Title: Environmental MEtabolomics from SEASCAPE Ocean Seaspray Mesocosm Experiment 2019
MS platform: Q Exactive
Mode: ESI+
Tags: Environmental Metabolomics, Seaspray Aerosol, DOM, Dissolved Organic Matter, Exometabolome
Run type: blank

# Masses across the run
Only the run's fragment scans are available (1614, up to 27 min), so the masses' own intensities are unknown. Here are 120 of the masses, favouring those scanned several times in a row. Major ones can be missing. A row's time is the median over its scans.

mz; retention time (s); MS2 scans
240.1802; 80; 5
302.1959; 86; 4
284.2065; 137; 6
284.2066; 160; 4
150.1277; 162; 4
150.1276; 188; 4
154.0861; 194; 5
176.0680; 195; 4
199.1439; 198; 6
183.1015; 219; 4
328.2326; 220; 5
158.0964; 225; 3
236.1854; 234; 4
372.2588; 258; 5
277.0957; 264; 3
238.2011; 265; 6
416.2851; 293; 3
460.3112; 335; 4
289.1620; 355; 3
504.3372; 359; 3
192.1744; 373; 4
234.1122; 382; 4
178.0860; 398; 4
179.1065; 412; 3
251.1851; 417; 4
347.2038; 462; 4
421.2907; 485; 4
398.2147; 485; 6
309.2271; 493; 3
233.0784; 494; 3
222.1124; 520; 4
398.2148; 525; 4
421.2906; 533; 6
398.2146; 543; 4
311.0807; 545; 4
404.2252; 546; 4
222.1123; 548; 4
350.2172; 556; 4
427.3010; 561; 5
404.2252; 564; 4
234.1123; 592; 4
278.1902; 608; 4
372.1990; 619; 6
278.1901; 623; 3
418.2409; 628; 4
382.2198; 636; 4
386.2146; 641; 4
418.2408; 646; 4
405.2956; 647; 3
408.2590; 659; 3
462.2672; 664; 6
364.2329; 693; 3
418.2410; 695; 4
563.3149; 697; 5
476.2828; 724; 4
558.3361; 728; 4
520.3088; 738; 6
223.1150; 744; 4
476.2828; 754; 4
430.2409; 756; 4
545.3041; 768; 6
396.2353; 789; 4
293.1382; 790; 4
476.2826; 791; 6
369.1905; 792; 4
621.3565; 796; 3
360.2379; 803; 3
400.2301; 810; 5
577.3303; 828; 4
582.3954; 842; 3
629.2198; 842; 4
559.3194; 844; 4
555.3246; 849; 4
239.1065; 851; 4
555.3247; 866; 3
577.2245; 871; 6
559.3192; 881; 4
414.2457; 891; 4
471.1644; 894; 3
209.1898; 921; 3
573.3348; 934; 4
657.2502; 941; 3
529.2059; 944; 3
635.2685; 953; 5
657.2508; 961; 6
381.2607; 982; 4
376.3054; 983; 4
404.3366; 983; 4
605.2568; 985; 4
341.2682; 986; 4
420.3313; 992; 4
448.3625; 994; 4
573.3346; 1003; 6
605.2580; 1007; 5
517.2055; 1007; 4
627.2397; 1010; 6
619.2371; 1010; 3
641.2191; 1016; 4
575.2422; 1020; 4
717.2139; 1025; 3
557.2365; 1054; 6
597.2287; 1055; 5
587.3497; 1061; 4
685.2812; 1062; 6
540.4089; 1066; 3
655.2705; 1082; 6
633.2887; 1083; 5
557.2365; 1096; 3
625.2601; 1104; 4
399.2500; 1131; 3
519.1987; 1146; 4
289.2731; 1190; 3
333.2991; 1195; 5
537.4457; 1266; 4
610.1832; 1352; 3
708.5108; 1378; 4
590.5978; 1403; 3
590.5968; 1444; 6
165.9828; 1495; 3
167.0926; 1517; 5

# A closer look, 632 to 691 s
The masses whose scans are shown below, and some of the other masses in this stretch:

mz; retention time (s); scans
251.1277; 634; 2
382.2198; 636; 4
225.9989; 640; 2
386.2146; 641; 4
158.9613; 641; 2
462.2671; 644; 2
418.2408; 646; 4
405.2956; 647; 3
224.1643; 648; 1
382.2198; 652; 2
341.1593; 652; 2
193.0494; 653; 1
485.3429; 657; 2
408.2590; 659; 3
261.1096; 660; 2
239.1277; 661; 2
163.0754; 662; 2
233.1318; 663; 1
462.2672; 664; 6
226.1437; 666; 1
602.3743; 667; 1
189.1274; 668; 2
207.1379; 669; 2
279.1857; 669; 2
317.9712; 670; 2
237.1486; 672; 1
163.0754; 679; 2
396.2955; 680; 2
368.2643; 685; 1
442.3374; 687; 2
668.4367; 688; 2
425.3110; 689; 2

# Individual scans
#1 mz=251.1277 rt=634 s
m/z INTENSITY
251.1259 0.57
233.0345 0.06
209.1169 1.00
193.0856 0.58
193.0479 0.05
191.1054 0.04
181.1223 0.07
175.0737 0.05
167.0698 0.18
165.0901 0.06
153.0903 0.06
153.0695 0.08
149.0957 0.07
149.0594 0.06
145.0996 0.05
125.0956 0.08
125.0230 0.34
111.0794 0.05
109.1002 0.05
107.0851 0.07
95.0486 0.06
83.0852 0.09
C14H19O4+; most likely C14H18O4 as [M+H]+. No structure assigned.
Peak assignments:
83.0852 C6H11+
95.0486 C6H7O+
107.0851 C8H11+
109.1002 C8H13+
111.0794 C7H11O+
125.0230 C6H5O3+
125.0956 C8H13O+
149.0594 C9H9O2+
149.0957 C10H13O+
153.0695 C12H9+
153.0903 C9H13O2+
165.0901 C10H13O2+
167.0698 C9H11O3+
181.1223 C11H17O2+
191.1054 C12H15O2+
193.0856 C11H13O3+
209.1169 C12H17O3+
251.1259 C14H19O4+ (precursor)

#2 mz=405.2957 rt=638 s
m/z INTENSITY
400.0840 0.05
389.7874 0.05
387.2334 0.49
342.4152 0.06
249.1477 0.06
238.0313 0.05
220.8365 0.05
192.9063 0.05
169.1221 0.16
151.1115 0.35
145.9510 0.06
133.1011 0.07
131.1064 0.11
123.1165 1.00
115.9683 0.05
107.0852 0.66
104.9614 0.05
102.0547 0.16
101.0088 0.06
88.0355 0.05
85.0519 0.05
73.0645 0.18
Fragments with one fitting formula: 169.1221 C10H17O2+, 151.1115 C10H15O+, 133.1011 C10H13+, 131.1064 C7H15O2+, 123.1165 C9H15+, 107.0852 C8H11+, 102.0547 C4H8NO2+, 73.0645 C4H9O+.

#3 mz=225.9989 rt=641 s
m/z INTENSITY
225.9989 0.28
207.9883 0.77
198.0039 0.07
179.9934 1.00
[M+H]+ of C9H7NO2S2, probably 2-(1,3-benzothiazol-2-ylsulfanyl)acetic acid, O=C(O)CSc1nc2ccccc2s1.
Structure candidates for C9H7NO2S2 [M+H]+, most likely first:
2-(1,3-benzothiazol-2-ylsulfanyl)acetic acid, O=C(O)CSc1nc2ccccc2s1 (0.79)
none of these (0.21)
Peak assignments:
179.9934 C8H6NS2+
198.0039 C8H8NOS2+
207.9883 C9H6NOS2+
225.9989 C9H8NO2S2+ (precursor)

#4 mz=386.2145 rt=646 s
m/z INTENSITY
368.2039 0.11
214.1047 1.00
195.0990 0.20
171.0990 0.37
Level 4: C17H33NNaO7+.
Peak assignments:
171.0990 C7H16NaO3+
195.0990 C9H16NaO3+
214.1047 C8H17NNaO4+
368.2039 C17H31NNaO6+

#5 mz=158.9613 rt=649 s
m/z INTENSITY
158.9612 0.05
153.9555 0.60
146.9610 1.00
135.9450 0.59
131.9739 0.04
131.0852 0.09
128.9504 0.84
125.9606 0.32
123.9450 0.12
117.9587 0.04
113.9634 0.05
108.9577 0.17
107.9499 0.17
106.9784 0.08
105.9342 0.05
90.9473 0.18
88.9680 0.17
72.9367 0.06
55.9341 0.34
Reads as salt cluster ion.

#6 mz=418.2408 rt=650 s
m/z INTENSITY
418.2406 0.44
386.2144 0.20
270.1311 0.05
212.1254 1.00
Losses from the precursor: CH4O to 386.2144. Formula candidates: C18H37NNaO8+, score 0.45.

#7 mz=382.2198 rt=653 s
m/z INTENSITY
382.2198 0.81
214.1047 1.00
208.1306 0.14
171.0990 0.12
Formula candidates: C18H33NNaO6+, score 0.21.

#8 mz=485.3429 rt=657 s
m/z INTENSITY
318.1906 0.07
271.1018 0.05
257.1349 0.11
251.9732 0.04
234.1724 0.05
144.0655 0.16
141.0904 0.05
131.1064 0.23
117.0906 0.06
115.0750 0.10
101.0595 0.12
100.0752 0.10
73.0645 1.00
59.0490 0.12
Fragments with one fitting formula: 144.0655 C6H10NO3+, 131.1064 C7H15O2+, 117.0906 C6H13O2+, 115.0750 C6H11O2+, 101.0595 C5H9O2+, 100.0752 C5H10NO+, 73.0645 C4H9O+, 59.0490 C3H7O+.

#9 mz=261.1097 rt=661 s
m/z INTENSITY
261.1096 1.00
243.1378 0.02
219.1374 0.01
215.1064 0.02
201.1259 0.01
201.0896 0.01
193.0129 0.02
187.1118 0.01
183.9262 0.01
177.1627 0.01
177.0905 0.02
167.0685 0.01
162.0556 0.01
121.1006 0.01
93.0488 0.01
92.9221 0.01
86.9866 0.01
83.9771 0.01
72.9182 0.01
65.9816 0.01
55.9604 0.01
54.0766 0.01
Composition C13H18NaO4+; not identified further. Another ion of the same compound would help confirm this.

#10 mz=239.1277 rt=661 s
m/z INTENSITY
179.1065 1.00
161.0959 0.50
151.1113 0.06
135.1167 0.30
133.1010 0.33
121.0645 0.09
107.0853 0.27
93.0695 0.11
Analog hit: Loliolide | CC1(C)CC(O)CC2(C)OC(=O)C=C12 | [M+H]+ | delta +42.0106 | +C2H2O. That gives C13H18O4 ([M+H]+). Suggests an acetyl group added.
Peak assignments:
93.0695 C7H9+
107.0853 C8H11+
121.0645 C8H9O+
133.1010 C10H13+
135.1167 C10H15+
151.1113 C10H15O+
161.0959 C11H13O+
179.1065 C11H15O2+

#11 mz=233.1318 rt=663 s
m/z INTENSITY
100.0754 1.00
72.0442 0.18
Fragments with one fitting formula: 100.0754 C5H10NO+, 72.0442 C3H6NO+. Formula candidates: C10H21N2O2S+, score 0.11.

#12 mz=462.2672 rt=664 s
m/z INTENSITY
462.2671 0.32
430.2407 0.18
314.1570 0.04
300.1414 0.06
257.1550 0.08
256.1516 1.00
Tentative composition C20H41NNaO9+. Another ion of the same compound would help confirm this.
Peak assignments:
256.1516 C11H23NNaO4+
300.1414 C12H23NNaO6+
314.1570 C13H25NNaO6+
430.2407 C19H37NNaO8+
462.2671 C20H41NNaO9+ (precursor)

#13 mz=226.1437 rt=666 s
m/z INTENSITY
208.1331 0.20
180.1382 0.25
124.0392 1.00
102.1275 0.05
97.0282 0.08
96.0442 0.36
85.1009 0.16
C12H20NO3+; most likely C12H19NO3 as [M+H]+. No structure assigned.
Peak assignments:
85.1009 C6H13+
96.0442 C5H6NO+
97.0282 C5H5O2+
102.1275 C6H16N+
124.0392 C6H6NO2+
180.1382 C11H18NO+
208.1331 C12H18NO2+

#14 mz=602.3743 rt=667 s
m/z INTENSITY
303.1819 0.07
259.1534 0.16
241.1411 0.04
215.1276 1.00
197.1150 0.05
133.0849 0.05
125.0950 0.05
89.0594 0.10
C27H56NO13+; most likely C27H52O13 as [M+NH4]+. No structure assigned.
Structure candidates for C27H52O13 [M+NH4]+, most likely first:
O=C(O)CCCCCCCC(=O)OCCOCCOCCOCCOCCOCCOCCOCCOCCO (in silico) (0.15)
O=C(CCCCCCCC(=O)OCCOCCOCCOCCOCCO)OCCOCCOCCOCCO (in silico) (0.07)
none of these (0.78)
Peak assignments:
89.0594 C4H9O2+
125.0950 C8H13O+
133.0849 C6H13O3+
215.1276 C11H19O4+
259.1534 C13H23O5+

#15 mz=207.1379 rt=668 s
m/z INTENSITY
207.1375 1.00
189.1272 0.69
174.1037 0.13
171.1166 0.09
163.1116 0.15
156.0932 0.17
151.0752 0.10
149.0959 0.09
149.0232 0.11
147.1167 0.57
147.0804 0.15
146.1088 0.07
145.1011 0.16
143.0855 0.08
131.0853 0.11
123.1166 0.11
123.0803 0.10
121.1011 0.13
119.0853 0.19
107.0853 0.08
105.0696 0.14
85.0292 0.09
C13H19O2+; most likely C13H18O2 as [M+H]+. No structure assigned.
Structure candidates for C13H18O2 [M+H]+, most likely first:
CC1=CCC2(O1)C(C)=CC(=O)CC2(C)C (0.05)
4-Oxo-b-ionone, CC(=O)C=CC1=C(C)C(=O)CCC1(C)C (0.05)
3,5,5-trimethyl-4-[(E)-3-oxobut-1-enyl]cyclohex-2-en-1-one, CC(=O)C=CC1C(C)=CC(=O)CC1(C)C (0.05)
C=C1C=CCC(C)(C)C1(O)C=CC(C)=O (0.03)
none of these (0.82)
Peak assignments:
85.0292 C4H5O2+
105.0696 C8H9+
107.0853 C8H11+
119.0853 C9H11+
121.1011 C9H13+
123.0803 C8H11O+
123.1166 C9H15+
131.0853 C10H11+
143.0855 C11H11+
145.1011 C11H13+
147.0804 C10H11O+
147.1167 C11H15+
149.0959 C10H13O+
151.0752 C9H11O2+
156.0932 C12H12+•
163.1116 C11H15O+
171.1166 C13H15+
174.1037 C12H14O+•
189.1272 C13H17O+
207.1375 C13H19O2+ (precursor)

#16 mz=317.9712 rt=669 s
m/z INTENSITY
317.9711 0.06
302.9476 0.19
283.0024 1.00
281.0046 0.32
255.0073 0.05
Reads as metal adduct ion.

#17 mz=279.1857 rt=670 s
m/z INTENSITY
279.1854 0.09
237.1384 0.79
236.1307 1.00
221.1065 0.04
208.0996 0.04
C19H23N2+; most likely C19H22N2 as [M+H]+. No structure assigned.
Structure candidates for C19H22N2 [M+H]+, most likely first:
CCN(c1ccc(-c2cc3ccccc3[nH]2)cc1)C(C)C (in silico) (0.10)
none of these (0.90)
Peak assignments:
221.1065 C15H13N2+
236.1307 C16H16N2+•
237.1384 C16H17N2+
279.1854 C19H23N2+ (precursor)

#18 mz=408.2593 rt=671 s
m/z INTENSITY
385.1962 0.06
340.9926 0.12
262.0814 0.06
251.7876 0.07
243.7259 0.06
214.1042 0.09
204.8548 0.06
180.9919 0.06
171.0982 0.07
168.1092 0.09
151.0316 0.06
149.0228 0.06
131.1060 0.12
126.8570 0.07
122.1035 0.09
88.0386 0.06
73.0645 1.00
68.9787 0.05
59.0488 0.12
Fragments with one fitting formula: 131.1060 C7H15O2+, 88.0386 C3H6NO2+, 73.0645 C4H9O+, 59.0488 C3H7O+. Formula candidates: C19H38NO8+, score 0.18.

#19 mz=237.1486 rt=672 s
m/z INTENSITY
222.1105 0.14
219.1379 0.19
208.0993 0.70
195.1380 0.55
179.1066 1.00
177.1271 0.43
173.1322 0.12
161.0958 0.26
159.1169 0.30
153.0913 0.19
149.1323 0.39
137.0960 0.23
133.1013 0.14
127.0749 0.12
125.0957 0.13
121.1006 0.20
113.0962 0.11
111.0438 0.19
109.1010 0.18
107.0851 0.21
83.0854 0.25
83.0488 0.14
C14H21O3+; most likely C14H20O3 as [M+H]+. No structure assigned.
Peak assignments:
83.0488 C5H7O+
83.0854 C6H11+
107.0851 C8H11+
109.1010 C8H13+
111.0438 C6H7O2+
113.0962 C7H13O+
121.1006 C9H13+
125.0957 C8H13O+
127.0749 C7H11O2+
133.1013 C10H13+
137.0960 C9H13O+
149.1323 C11H17+
153.0913 C9H13O2+
159.1169 C12H15+
161.0958 C11H13O+
173.1322 C13H17+
177.1271 C12H17O+
179.1066 C11H15O2+
195.1380 C12H19O2+
219.1379 C14H19O2+

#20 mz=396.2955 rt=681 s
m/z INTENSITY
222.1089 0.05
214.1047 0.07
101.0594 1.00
Fragments with one fitting formula: 101.0594 C5H9O2+. Formula candidates: C19H42NO7+, score 0.41.

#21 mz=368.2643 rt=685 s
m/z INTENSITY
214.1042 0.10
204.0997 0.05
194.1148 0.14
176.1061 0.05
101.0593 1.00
C17H38NO7+; most likely C17H34O7 as [M+NH4]+. No structure assigned. A better scan would help confirm this.
Peak assignments:
101.0593 C5H9O2+
176.1061 C11H14NO+

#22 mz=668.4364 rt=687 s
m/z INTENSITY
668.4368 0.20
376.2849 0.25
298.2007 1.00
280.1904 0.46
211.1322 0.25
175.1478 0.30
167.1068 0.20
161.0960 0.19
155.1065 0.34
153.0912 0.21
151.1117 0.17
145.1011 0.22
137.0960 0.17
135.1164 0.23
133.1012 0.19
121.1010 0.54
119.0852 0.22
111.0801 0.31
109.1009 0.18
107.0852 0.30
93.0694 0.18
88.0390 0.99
Tentative composition C36H62NO10+.
Peak assignments:
88.0390 C3H6NO2+
93.0694 C7H9+
107.0852 C8H11+
109.1009 C8H13+
111.0801 C7H11O+
119.0852 C9H11+
121.1010 C9H13+
133.1012 C10H13+
135.1164 C10H15+
137.0960 C9H13O+
145.1011 C11H13+
151.1117 C10H15O+
153.0912 C9H13O2+
155.1065 C9H15O2+
161.0960 C11H13O+
167.1068 C10H15O2+
175.1478 C13H19+
211.1322 C12H19O3+
280.1904 C16H26NO3+
298.2007 C16H28NO4+
376.2849 C23H38NO3+
668.4368 C36H62NO10+ (precursor)

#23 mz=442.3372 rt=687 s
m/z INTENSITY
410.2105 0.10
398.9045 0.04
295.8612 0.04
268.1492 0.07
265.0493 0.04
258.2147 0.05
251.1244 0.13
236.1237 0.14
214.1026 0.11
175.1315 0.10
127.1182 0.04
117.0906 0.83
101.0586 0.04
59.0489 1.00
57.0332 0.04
[M+NH4]+ of C21H44O8, probably PPG (7), CC(O)COC(C)COC(C)COC(C)COC(C)COC(C)COC(C)CO. A better scan would help confirm this.
Structure candidates for C21H44O8 [M+NH4]+, most likely first:
PPG (7), CC(O)COC(C)COC(C)COC(C)COC(C)COC(C)COC(C)CO (0.86)
none of these (0.14)
Peak assignments:
57.0332 C3H5O+
59.0489 C3H7O+
101.0586 C5H9O2+
117.0906 C6H13O2+
175.1315 C9H19O3+

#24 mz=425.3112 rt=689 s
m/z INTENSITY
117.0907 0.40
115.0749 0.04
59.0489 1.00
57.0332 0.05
Appears at about the same time as scan 23, and the two masses fit one molecule, C21H44O8, as [M+NH4]+ there and [M+H]+ here. Neutral formula C21H44O8 ([M+H]+); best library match PPG (7), SMILES CC(O)COC(C)COC(C)COC(C)COC(C)COC(C)COC(C)CO.
Peak assignments:
57.0332 C3H5O+
59.0489 C3H7O+
115.0749 C6H11O2+
117.0907 C6H13O2+

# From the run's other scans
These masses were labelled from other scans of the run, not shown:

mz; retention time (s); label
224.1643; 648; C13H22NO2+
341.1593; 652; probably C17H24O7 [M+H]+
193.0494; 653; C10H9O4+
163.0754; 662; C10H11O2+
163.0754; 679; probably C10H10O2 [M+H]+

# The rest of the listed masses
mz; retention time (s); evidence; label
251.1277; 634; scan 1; probably C14H18O4 [M+H]+
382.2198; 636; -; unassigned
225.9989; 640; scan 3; likely 2-(1,3-benzothiazol-2-ylsulfanyl)acetic acid, C9H7NO2S2 [M+H]+, usually a lab contaminant
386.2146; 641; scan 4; C17H33NNaO7+
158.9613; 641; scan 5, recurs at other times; probably a salt cluster ion (perhaps background, or a peak's tail)
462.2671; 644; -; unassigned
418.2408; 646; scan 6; unassigned
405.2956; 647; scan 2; unassigned
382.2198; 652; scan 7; unassigned
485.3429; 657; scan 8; unassigned
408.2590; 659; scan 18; unassigned
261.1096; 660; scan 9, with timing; probably [M+Na]+ of the molecule that gives 239.1277 (C13H18O4)
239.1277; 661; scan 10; probably C13H18O4 [M+H]+
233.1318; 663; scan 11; unassigned
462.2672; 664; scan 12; tentatively C20H41NNaO9+
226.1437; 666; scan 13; probably C12H19NO3 [M+H]+
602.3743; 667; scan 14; probably C27H52O13 [M+NH4]+
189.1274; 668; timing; probably [M+H-H2O]+ of the molecule that gives 207.1379 (C13H18O2)
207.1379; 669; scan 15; probably C13H18O2 [M+H]+
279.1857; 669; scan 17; probably C19H22N2 [M+H]+
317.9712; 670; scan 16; probably a metal adduct ion
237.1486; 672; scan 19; probably C14H20O3 [M+H]+
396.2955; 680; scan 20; unassigned
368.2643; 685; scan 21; probably C17H34O7 [M+NH4]+
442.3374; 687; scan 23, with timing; probably [M+NH4]+ of the molecule that gives 425.3110 (putatively PPG (7)), usually a lab contaminant
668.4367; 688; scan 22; tentatively C36H62NO10+
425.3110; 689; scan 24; putatively PPG (7), C21H44O8 [M+H]+, usually a lab contaminant

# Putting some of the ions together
- At 661 s, 2 masses probably come from one molecule, C13H18O4: 239.1277 [M+H]+ and 261.1096 [M+Na]+.
- At 669 s, 2 masses probably come from one molecule, C13H18O2: 207.1379 [M+H]+ and 189.1274 [M+H-H2O]+.
- At 689 s, 2 masses probably come from one molecule, putatively PPG (7) (C21H44O8), usually a lab contaminant: 425.3110 [M+H]+ and 442.3374 [M+NH4]+.